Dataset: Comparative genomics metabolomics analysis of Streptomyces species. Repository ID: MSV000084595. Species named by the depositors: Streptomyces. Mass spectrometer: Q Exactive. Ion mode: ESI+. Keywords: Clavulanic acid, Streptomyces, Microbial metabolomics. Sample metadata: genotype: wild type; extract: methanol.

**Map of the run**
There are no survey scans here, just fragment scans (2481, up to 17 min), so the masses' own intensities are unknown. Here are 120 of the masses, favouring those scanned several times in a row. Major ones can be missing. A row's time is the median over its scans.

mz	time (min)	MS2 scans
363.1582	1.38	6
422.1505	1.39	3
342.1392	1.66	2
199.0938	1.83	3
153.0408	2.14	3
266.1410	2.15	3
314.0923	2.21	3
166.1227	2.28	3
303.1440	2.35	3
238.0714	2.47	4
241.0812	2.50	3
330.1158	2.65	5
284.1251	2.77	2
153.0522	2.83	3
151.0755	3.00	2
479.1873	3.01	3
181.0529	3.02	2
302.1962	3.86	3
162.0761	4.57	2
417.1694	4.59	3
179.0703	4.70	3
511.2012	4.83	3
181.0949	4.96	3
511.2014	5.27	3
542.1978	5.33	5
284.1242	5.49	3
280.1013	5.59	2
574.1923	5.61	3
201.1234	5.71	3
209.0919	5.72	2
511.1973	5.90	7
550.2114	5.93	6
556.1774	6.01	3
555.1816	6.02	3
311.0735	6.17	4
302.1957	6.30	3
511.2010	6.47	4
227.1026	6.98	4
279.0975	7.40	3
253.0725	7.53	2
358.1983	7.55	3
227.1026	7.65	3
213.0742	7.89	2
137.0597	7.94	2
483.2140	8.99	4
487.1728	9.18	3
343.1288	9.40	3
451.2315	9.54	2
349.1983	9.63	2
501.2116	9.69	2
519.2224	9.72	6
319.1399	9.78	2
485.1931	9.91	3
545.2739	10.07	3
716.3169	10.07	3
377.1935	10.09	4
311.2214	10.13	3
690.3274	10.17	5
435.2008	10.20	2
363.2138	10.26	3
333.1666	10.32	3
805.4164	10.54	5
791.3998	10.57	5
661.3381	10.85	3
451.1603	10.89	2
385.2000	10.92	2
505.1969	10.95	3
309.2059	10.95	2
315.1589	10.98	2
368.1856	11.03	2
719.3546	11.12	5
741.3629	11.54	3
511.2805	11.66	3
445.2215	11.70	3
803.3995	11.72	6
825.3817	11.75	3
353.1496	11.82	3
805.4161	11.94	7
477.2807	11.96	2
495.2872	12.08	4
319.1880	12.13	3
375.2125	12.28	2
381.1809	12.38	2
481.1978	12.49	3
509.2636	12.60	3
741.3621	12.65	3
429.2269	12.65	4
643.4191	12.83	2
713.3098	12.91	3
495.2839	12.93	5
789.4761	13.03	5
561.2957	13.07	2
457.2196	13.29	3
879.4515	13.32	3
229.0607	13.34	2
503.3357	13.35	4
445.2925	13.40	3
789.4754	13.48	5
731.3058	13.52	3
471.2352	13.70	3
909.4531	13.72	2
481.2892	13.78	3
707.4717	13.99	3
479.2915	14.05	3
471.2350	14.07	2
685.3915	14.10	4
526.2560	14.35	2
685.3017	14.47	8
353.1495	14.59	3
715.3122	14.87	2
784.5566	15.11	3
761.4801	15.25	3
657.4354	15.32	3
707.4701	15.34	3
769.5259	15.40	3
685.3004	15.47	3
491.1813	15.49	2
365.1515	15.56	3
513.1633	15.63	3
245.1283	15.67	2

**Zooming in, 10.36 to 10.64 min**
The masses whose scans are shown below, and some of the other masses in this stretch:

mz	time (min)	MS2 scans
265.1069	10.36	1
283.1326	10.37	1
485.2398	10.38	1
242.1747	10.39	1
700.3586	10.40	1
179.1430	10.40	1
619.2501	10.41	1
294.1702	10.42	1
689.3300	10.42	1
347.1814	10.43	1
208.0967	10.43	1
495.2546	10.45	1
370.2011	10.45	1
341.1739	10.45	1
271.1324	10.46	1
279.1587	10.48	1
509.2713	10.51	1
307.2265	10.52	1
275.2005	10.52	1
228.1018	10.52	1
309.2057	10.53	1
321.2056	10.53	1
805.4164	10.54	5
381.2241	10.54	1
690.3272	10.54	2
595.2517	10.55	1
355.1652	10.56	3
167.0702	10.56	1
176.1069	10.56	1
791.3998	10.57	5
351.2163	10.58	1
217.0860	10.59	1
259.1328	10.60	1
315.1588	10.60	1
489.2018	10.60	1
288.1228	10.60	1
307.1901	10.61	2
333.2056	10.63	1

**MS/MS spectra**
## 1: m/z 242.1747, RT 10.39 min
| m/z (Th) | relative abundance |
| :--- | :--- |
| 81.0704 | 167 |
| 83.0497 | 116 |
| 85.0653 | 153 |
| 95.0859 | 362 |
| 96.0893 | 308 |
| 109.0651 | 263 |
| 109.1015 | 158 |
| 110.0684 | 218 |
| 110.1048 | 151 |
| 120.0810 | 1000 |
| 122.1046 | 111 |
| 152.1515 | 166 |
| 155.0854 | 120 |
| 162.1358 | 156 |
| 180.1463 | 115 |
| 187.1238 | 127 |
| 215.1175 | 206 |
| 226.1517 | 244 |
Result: Composition C13H24NO3+; not identified further. This scan alone may not settle the call.
Fragment ions: 81.0704 = C6H9+; 83.0497 = C5H7O+; 85.0653 = C5H9O+; 95.0859 = C7H11+; 109.0651 = C7H9O+; 109.1015 = C8H13+

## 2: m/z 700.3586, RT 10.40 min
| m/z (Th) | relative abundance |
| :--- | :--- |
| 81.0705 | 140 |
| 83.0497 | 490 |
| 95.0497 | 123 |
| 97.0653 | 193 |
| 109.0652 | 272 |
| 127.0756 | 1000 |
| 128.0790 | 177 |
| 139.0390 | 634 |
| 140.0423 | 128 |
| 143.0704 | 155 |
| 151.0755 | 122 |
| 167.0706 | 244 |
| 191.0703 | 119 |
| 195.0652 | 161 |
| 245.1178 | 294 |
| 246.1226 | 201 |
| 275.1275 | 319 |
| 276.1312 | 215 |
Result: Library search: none. Candidate ion formulas, none certain: C38H51N3NaO8+, score 0.10. Small ions: 167.0706 C9H11O3+, 143.0704 C7H11O3+, 139.0390 C7H7O3+, 127.0756 C7H11O2+, 109.0652 C7H9O+, 97.0653 C6H9O+, 95.0497 C6H7O+, 83.0497 C5H7O+, 81.0705 C6H9+.

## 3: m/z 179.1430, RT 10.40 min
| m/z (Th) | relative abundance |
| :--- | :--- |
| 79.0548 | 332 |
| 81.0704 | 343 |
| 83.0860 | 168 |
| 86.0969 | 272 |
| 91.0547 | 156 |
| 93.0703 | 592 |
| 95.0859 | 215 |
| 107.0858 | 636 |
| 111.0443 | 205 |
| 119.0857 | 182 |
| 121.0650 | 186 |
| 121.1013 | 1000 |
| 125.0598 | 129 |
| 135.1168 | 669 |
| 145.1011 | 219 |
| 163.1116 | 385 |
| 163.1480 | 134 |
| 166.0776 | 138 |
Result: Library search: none. No confident formula. Small ions: 163.1480 C12H19+, 163.1116 C11H15O+, 135.1168 C10H15+, 121.1013 C9H13+, 121.0650 C8H9O+, 119.0857 C9H11+, 107.0858 C8H11+, 95.0859 C7H11+, 93.0703 C7H9+, 91.0547 C7H7+, 83.0860 C6H11+, 81.0704 C6H9+, 79.0548 C6H7+. Possible markers: 91.0547 (benzyl or tropylium).

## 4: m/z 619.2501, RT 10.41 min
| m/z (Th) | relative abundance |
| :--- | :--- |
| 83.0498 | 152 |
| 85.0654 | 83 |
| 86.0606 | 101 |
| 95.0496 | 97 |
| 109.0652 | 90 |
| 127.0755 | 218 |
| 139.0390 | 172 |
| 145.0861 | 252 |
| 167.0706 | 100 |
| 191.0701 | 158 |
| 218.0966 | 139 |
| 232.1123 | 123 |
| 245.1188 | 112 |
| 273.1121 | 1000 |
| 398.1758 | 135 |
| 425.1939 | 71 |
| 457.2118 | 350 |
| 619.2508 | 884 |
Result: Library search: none. No confident formula. Small ions: 167.0706 C9H11O3+, 145.0861 C7H13O3+, 139.0390 C7H7O3+, 127.0755 C7H11O2+, 109.0652 C7H9O+, 95.0496 C6H7O+, 86.0606 C4H8NO+.

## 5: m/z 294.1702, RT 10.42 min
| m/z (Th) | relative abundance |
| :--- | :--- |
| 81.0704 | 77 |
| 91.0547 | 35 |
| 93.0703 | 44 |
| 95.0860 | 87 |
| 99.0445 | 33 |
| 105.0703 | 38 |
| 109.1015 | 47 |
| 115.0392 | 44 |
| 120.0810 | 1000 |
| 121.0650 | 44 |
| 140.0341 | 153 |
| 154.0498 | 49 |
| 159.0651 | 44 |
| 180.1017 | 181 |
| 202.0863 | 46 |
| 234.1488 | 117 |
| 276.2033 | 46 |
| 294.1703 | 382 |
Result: Composition C16H24NO4+; not identified further.
Fragment ions: 81.0704 = C6H9+; 93.0703 = C7H9+; 95.0860 = C7H11+; 109.1015 = C8H13+; 115.0392 = C5H7O3+; 120.0810 = C8H10N+; 121.0650 = C8H9O+; 140.0341 = C6H6NO3+; 154.0498 = C7H8NO3+; 159.0651 = C7H11O4+; 180.1017 = C10H14NO2+; 234.1488 = C14H20NO2+ (C2H4O2 lost); 294.1703 = C16H24NO4+ precursor

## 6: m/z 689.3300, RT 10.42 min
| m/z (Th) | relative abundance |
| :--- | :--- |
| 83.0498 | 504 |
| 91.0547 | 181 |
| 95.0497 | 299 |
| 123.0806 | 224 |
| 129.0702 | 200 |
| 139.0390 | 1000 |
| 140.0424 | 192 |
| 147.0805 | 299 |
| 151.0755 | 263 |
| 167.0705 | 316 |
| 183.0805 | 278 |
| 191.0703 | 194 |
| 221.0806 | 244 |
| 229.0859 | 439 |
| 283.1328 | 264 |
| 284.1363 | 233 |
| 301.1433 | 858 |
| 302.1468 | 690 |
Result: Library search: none. No confident formula. Small ions: 167.0705 C9H11O3+, 139.0390 C7H7O3+, 129.0702 C10H9+, 123.0806 C8H11O+, 95.0497 C6H7O+, 91.0547 C7H7+, 83.0498 C5H7O+. Possible markers: 91.0547 (benzyl or tropylium).

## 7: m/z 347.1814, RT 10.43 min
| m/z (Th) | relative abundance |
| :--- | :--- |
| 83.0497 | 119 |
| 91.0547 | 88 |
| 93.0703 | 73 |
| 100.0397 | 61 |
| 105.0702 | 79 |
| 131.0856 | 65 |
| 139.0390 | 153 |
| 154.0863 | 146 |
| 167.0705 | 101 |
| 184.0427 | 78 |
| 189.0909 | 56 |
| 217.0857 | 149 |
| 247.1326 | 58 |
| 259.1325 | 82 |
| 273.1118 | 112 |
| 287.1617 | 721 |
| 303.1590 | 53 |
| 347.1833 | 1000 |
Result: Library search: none. No confident formula. Precursor loses C2H4O2 to 287.1617. Small ions: 167.0705 C9H11O3+, 154.0863 C8H12NO2+, 139.0390 C7H7O3+, 131.0856 C10H11+, 105.0702 C8H9+, 100.0397 C4H6NO2+, 93.0703 C7H9+, 91.0547 C7H7+, 83.0497 C5H7O+.

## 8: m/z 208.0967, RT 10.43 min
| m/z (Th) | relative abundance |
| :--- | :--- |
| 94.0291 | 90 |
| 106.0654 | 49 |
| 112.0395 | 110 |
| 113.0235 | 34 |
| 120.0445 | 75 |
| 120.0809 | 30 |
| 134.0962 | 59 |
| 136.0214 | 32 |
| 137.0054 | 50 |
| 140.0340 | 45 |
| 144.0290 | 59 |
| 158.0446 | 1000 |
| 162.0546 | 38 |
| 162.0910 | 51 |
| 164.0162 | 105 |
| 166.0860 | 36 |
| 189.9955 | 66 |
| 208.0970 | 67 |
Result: Likely formula C11H13NO3 ([M+H]+, ion C11H14NO3+). Much of the strong signal is not assigned to this ion.

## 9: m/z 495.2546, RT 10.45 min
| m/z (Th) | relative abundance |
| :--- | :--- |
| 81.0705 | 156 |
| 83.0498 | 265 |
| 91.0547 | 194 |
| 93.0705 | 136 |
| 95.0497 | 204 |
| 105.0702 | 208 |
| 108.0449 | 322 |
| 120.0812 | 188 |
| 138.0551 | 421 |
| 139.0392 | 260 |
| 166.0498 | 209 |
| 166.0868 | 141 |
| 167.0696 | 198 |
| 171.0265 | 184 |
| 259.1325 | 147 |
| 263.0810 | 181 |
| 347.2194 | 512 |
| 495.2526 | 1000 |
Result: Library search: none. No confident formula. Small ions: 166.0868 C9H12NO2+, 166.0498 C8H8NO3+, 139.0392 C7H7O3+, 138.0551 C7H8NO2+, 120.0812 C8H10N+, 108.0449 C6H6NO+, 105.0702 C8H9+, 95.0497 C6H7O+, 93.0705 C7H9+, 91.0547 C7H7+. Possible markers: 120.0812 (phenylalanine immonium), 91.0547 (benzyl or tropylium).

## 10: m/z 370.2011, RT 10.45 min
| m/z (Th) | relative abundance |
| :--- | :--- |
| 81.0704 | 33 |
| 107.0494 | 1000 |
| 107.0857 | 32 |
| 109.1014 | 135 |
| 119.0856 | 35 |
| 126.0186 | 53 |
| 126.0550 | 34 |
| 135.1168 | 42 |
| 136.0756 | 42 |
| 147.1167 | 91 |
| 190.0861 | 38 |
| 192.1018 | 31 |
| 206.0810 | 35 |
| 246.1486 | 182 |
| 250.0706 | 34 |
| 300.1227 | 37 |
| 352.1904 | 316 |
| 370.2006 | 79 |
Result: Composition C22H28NO4+; not identified further.
Fragment ions: 107.0494 = C7H7O+; 109.1014 = C8H13+; 126.0186 = C5H4NO3+; 135.1168 = C10H15+; 136.0756 = C8H10NO+; 147.1167 = C11H15+; 246.1486 = C15H20NO2+; 352.1904 = C22H26NO3+ (H2O lost); 370.2006 = C22H28NO4+ precursor

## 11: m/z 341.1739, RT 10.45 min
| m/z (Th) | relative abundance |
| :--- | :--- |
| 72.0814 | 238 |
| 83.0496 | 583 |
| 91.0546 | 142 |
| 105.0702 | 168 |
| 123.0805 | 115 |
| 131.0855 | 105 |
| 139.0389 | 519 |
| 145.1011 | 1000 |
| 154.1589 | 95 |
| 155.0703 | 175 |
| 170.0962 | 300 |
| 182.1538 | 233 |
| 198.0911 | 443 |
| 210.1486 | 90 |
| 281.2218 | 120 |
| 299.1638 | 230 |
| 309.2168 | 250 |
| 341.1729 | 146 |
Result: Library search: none. No confident formula. Precursor loses C2H2O to 299.1638. Small ions: 170.0962 C12H12N+, 155.0703 C8H11O3+, 154.1589 C10H20N+, 145.1011 C11H13+, 139.0389 C7H7O3+, 131.0855 C10H11+, 123.0805 C8H11O+, 105.0702 C8H9+, 91.0546 C7H7+, 83.0496 C5H7O+, 72.0814 C4H10N+.

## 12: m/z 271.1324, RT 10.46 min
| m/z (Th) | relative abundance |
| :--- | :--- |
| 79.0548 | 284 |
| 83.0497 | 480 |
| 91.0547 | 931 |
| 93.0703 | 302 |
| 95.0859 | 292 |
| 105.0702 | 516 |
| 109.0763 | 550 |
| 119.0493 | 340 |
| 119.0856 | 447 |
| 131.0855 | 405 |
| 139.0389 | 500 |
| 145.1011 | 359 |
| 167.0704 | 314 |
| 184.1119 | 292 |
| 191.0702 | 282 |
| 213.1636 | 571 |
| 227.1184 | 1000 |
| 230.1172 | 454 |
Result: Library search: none. No confident formula. Small ions: 145.1011 C11H13+, 139.0389 C7H7O3+, 131.0855 C10H11+, 119.0856 C9H11+, 109.0763 C6H9N2+, 105.0702 C8H9+, 95.0859 C7H11+, 93.0703 C7H9+, 91.0547 C7H7+, 83.0497 C5H7O+, 79.0548 C6H7+. Possible markers: 91.0547 (benzyl or tropylium).

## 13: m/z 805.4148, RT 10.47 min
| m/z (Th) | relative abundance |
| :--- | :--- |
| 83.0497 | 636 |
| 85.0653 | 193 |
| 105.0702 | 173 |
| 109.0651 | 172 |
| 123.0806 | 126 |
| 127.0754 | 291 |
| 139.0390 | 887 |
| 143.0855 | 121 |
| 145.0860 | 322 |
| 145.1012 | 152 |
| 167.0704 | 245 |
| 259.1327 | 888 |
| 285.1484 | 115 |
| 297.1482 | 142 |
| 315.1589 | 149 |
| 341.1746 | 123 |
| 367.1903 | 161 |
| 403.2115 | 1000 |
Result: Composition C46H61O12+; not identified further.
Fragment ions: 83.0497 = C5H7O+; 85.0653 = C5H9O+; 105.0702 = C8H9+; 109.0651 = C7H9O+; 123.0806 = C8H11O+; 127.0754 = C7H11O2+; 139.0390 = C7H7O3+; 143.0855 = C11H11+; 145.0860 = C7H13O3+; 145.1012 = C11H13+; 167.0704 = C9H11O3+; 259.1327 = C16H19O3+; 285.1484 = C18H21O3+; 297.1482 = C19H21O3+; 315.1589 = C19H23O4+; 341.1746 = C21H25O4+; 367.1903 = C23H27O4+; 403.2115 = C23H31O6+

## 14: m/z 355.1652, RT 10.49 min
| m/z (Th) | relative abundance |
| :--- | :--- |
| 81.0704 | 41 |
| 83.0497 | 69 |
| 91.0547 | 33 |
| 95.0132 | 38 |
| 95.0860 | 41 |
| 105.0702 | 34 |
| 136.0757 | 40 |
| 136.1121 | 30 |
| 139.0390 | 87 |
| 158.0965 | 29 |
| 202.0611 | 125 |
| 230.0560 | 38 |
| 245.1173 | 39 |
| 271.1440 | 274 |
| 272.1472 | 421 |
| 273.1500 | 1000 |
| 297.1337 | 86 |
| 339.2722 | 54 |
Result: Ion formula probably C20H23N2O4+. This ion alone may not settle the call.

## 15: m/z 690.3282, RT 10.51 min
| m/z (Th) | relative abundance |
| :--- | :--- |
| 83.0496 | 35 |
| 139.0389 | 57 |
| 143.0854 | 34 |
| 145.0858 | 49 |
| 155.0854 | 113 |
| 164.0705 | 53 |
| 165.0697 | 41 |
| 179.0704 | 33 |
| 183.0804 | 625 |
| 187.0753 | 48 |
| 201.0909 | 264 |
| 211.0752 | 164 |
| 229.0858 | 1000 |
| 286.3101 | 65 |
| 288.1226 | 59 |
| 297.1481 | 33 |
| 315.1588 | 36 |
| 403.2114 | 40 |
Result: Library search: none. Candidate ion formulas, none certain: C39H48NO10+, score 0.23. Small ions: 155.0854 C12H11+, 139.0389 C7H7O3+.

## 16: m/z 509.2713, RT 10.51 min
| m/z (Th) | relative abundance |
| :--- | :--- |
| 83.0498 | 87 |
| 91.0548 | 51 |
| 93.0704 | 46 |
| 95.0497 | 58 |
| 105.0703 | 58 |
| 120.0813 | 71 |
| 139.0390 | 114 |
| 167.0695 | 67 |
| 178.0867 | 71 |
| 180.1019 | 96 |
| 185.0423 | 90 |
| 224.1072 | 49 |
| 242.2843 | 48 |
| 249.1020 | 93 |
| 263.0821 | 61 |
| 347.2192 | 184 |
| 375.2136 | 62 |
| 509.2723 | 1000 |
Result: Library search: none. No confident formula. Precursor loses C6H10O5 to 347.2192. Small ions: 139.0390 C7H7O3+, 120.0813 C8H10N+, 105.0703 C8H9+, 95.0497 C6H7O+, 93.0704 C7H9+, 91.0548 C7H7+. Possible markers: 120.0813 (phenylalanine immonium), 91.0548 (benzyl or tropylium).

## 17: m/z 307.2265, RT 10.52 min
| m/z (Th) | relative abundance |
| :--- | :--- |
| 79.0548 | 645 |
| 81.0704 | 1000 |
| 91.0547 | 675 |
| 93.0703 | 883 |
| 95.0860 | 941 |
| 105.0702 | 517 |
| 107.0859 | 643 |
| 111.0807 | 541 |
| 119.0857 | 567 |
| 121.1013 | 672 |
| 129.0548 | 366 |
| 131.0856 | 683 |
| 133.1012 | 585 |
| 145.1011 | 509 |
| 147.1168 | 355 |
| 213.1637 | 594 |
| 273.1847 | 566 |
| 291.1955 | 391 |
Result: Tentatively the lipid MG 16:3 (C19H32O4, [M+H-H2O]+).
Fragment ions: 79.0548 = C6H7+; 81.0704 = C6H9+; 91.0547 = C7H7+; 93.0703 = C7H9+; 95.0860 = C7H11+; 105.0702 = C8H9+; 107.0859 = C8H11+; 111.0807 = C7H11O+; 119.0857 = C9H11+; 121.1013 = C9H13+; 129.0548 = C6H9O3+; 131.0856 = C10H11+; 133.1012 = C10H13+; 145.1011 = C11H13+; 147.1168 = C11H15+; 213.1637 = C16H21+; 273.1847 = C18H25O2+; 291.1955 = C18H27O3+ (CH4 lost)

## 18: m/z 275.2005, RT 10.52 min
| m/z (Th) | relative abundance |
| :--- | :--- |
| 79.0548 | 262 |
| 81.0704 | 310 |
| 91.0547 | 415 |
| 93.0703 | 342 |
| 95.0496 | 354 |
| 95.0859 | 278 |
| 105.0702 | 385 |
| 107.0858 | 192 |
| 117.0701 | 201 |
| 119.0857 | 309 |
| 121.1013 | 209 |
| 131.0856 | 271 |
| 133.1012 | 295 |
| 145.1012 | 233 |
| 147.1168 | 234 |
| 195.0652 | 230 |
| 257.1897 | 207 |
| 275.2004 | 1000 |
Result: Composition C18H27O2+; not identified further. Likely class: Fatty Acyls.
Fragment ions: 79.0548 = C6H7+; 81.0704 = C6H9+; 91.0547 = C7H7+; 93.0703 = C7H9+; 95.0496 = C6H7O+; 95.0859 = C7H11+; 105.0702 = C8H9+; 107.0858 = C8H11+; 117.0701 = C9H9+; 119.0857 = C9H11+; 121.1013 = C9H13+; 131.0856 = C10H11+; 133.1012 = C10H13+; 145.1012 = C11H13+; 147.1168 = C11H15+; 257.1897 = C18H25O+ (H2O lost); 275.2004 = C18H27O2+ precursor

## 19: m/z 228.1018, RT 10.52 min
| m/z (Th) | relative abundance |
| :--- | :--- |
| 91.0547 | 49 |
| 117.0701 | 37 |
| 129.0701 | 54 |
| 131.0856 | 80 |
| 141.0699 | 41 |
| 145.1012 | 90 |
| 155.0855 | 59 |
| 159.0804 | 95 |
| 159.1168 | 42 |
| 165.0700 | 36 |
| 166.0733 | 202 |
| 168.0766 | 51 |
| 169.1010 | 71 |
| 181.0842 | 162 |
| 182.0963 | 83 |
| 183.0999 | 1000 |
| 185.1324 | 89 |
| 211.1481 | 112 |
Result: Ion formula probably C14H14NO2+. This spectrum alone may not be enough to confirm it. Much of the strong signal is not assigned to this ion.

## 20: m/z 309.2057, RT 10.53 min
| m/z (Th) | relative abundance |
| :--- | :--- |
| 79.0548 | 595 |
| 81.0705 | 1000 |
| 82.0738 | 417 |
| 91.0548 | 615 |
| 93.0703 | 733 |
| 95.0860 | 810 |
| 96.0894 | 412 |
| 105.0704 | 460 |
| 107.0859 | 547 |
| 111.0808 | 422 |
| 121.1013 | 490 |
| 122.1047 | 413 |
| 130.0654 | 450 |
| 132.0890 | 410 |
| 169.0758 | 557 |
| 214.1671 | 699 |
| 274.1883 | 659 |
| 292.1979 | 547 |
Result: Composition C18H29O4+; not identified further. Much of the strong signal is not assigned to this ion.

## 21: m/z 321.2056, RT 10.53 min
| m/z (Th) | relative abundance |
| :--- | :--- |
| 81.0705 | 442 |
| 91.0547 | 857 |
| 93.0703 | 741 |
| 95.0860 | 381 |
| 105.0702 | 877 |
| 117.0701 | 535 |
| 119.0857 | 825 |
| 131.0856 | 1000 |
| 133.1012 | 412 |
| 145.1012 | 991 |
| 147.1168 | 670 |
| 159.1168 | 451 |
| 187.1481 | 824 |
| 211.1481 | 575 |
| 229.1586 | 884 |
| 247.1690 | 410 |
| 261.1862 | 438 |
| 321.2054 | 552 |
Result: Likely formula C19H28O4 ([M+H]+, ion C19H29O4+).
Fragment ions: 81.0705 = C6H9+; 91.0547 = C7H7+; 93.0703 = C7H9+; 95.0860 = C7H11+; 105.0702 = C8H9+; 117.0701 = C9H9+; 119.0857 = C9H11+; 131.0856 = C10H11+; 133.1012 = C10H13+; 145.1012 = C11H13+; 147.1168 = C11H15+; 159.1168 = C12H15+; 187.1481 = C14H19+; 211.1481 = C16H19+; 229.1586 = C16H21O+ (C3H8O3 lost); 247.1690 = C16H23O2+ (C3H6O2 lost); 261.1862 = C17H25O2+ (C2H4O2 lost); 321.2054 = C19H29O4+ precursor

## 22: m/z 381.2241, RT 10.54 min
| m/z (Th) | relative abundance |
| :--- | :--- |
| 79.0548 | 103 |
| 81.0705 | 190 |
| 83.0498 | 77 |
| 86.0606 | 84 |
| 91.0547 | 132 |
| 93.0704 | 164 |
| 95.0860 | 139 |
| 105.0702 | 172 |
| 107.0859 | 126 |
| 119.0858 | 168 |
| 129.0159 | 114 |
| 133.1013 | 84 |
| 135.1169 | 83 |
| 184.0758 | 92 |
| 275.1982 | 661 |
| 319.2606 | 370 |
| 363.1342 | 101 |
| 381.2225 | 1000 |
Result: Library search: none. No confident formula. Small ions: 135.1169 C10H15+, 133.1013 C10H13+, 119.0858 C9H11+, 107.0859 C8H11+, 105.0702 C8H9+, 95.0860 C7H11+, 93.0704 C7H9+, 91.0547 C7H7+, 86.0606 C4H8NO+, 83.0498 C5H7O+, 79.0548 C6H7+. Possible markers: 91.0547 (benzyl or tropylium).

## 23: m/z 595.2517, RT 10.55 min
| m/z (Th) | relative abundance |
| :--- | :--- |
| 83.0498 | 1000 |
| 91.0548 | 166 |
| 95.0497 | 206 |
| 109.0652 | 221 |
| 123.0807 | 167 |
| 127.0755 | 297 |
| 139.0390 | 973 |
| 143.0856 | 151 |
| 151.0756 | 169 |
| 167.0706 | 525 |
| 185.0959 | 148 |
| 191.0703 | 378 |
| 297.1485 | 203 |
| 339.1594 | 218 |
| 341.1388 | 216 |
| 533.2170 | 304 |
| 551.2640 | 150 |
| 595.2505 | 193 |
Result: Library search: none. No confident formula. Precursor loses CO2 to 551.2640. Small ions: 167.0706 C9H11O3+, 151.0756 C9H11O2+, 143.0856 C11H11+, 139.0390 C7H7O3+, 127.0755 C7H11O2+, 123.0807 C8H11O+, 109.0652 C7H9O+, 95.0497 C6H7O+, 91.0548 C7H7+. Possible markers: 91.0548 (benzyl or tropylium).

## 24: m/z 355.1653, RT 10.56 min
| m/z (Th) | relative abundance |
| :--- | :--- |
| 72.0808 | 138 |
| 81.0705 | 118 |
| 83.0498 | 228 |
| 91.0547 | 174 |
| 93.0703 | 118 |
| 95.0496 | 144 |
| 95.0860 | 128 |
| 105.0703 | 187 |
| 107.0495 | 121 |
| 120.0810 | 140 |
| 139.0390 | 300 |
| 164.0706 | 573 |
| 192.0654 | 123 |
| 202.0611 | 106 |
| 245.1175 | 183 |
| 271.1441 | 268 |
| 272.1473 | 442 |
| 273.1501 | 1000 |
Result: Ion formula probably C20H23N2O4+. This ion alone may not settle the call.
Fragment ions: 72.0808 = C4H10N+; 81.0705 = C6H9+; 83.0498 = C5H7O+; 91.0547 = C7H7+; 93.0703 = C7H9+; 95.0496 = C6H7O+; 95.0860 = C7H11+; 105.0703 = C8H9+; 107.0495 = C7H7O+; 120.0810 = C8H10N+; 139.0390 = C7H7O3+; 164.0706 = C9H10NO2+; 192.0654 = C10H10NO3+; 245.1175 = C15H17O3+; 271.1441 = C16H19N2O2+ (C4H4O2 lost)

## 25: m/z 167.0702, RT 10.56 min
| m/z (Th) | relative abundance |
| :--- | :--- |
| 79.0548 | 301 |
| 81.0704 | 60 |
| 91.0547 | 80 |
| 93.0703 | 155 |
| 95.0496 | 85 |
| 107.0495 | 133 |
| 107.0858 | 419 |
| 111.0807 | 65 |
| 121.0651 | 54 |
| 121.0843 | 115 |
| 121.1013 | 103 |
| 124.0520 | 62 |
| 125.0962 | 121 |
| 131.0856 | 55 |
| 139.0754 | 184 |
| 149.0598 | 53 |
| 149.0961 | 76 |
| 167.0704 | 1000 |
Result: Composition C9H11O3+; not identified further.
Fragment ions: 79.0548 = C6H7+ (C3H4O3 lost); 81.0704 = C6H9+ (C3H2O3 lost); 91.0547 = C7H7+ (C2H4O3 lost); 93.0703 = C7H9+ (C2H2O3 lost); 95.0496 = C6H7O+ (C3H4O2 lost); 107.0495 = C7H7O+ (C2H4O2 lost); 111.0807 = C7H11O+ (C2O2 lost); 121.0651 = C8H9O+ (CH2O2 lost); 124.0520 = C7H8O2+•; 139.0754 = C8H11O2+ (CO lost); 149.0598 = C9H9O2+ (H2O lost); 167.0704 = C9H11O3+ precursor

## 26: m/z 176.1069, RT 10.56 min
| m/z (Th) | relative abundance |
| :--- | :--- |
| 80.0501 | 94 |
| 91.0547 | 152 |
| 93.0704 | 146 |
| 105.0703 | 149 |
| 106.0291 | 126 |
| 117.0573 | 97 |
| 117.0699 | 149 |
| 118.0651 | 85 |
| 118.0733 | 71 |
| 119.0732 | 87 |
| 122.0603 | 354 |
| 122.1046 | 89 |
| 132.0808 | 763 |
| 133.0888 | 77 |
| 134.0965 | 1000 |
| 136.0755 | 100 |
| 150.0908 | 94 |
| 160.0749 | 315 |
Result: Composition C11H14NO+; not identified further.
Fragment ions: 80.0501 = C5H6N+ (C6H8O lost); 91.0547 = C7H7+ (C4H7NO lost); 93.0704 = C7H9+ (C4H5NO lost); 105.0703 = C8H9+ (C3H5NO lost); 106.0291 = C6H4NO+ (C5H10 lost); 117.0699 = C9H9+ (C2H5NO lost); 118.0651 = C8H8N+ (C3H6O lost); 122.0603 = C7H8NO+ (C4H6 lost); 132.0808 = C9H10N+ (C2H4O lost); 134.0965 = C9H12N+ (C2H2O lost); 136.0755 = C8H10NO+ (C3H4 lost); 150.0908 = C9H12NO+ (C2H2 lost)

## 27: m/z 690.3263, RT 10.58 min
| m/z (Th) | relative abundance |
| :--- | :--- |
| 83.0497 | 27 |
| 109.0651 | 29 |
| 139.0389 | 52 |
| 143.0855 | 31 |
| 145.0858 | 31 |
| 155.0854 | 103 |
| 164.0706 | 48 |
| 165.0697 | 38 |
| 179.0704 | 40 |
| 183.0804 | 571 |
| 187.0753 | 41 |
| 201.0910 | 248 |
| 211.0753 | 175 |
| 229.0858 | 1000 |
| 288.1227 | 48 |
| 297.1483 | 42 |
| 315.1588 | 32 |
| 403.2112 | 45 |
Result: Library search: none. Candidate ion formulas, none certain: C39H48NO10+, score 0.11. Small ions: 155.0854 C12H11+, 139.0389 C7H7O3+.

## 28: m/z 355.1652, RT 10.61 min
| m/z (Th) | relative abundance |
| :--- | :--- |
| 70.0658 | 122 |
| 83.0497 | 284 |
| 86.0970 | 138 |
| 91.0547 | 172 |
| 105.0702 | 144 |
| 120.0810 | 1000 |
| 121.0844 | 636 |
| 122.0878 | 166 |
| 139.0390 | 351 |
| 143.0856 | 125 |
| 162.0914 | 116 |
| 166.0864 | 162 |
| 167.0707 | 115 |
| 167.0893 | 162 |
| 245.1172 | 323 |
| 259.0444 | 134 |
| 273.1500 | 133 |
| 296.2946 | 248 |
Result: Ion formula probably C20H23N2O4+.
Fragment ions: 70.0658 = C4H8N+; 83.0497 = C5H7O+; 86.0970 = C5H12N+; 91.0547 = C7H7+; 105.0702 = C8H9+; 120.0810 = C8H10N+; 139.0390 = C7H7O3+; 143.0856 = C11H11+; 162.0914 = C10H12NO+; 166.0864 = C9H12NO2+; 167.0707 = C9H11O3+; 245.1172 = C15H17O3+
Candidates for C20H22N2O4 [M+H]+, with the chance of each: CC(=O)NC(Cc1ccccc1)C(=O)NC(Cc1ccccc1)C(=O)O (0.29); NC(Cc1ccccc1)C(=O)CC(=O)NC(Cc1ccccc1)C(=O)O (0.04); O=C(Cc1ccccc1)NCCC(=O)NC(Cc1ccccc1)C(=O)O (0.03); none of these (0.64)

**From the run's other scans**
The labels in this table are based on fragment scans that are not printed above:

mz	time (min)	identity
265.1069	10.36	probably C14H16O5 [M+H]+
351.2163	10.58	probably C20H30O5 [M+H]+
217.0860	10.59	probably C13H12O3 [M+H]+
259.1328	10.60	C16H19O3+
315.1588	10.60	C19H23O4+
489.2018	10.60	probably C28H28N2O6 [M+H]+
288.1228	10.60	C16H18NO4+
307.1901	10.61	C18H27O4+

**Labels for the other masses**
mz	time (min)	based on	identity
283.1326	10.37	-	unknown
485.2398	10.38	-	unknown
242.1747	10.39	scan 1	probably C13H24NO3+
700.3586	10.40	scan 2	unknown
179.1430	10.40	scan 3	unknown
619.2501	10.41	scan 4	unknown
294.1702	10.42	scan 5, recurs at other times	C16H24NO4+ (perhaps background, or a peak's tail)
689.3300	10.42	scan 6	unknown
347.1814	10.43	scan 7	unknown
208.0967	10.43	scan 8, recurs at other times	probably C11H13NO3 [M+H]+ (the spectrum may be mixed) (perhaps background, or a peak's tail)
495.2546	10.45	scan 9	unknown
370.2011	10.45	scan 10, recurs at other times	C22H28NO4+ (perhaps background, or a peak's tail)
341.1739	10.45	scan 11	unknown
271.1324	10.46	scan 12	unknown
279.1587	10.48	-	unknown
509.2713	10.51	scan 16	unknown
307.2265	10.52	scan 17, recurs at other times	tentatively MG 16:3, C19H32O4 [M+H-H2O]+ (perhaps background, or a peak's tail)
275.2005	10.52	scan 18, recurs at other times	C18H27O2+ (perhaps background, or a peak's tail)
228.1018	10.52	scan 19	tentatively C14H14NO2+ (the spectrum may be mixed)
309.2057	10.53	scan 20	probably C18H29O4+ (the spectrum may be mixed)
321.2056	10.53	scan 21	probably C19H28O4 [M+H]+
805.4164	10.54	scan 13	C46H61O12+
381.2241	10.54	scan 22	unknown
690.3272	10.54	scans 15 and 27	unknown
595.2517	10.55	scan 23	unknown
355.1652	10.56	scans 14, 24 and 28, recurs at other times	tentatively C20H23N2O4+ (perhaps background, or a peak's tail)
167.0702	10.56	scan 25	C9H11O3+
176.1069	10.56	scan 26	C11H14NO+
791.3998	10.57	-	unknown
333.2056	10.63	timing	probably [M+H-H2O]+ of the molecule that gives 351.2163 (C20H30O5)

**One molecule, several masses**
- At 10.58 min, 2 masses probably come from one molecule, C20H30O5: 351.2163 [M+H]+ and 333.2056 [M+H-H2O]+.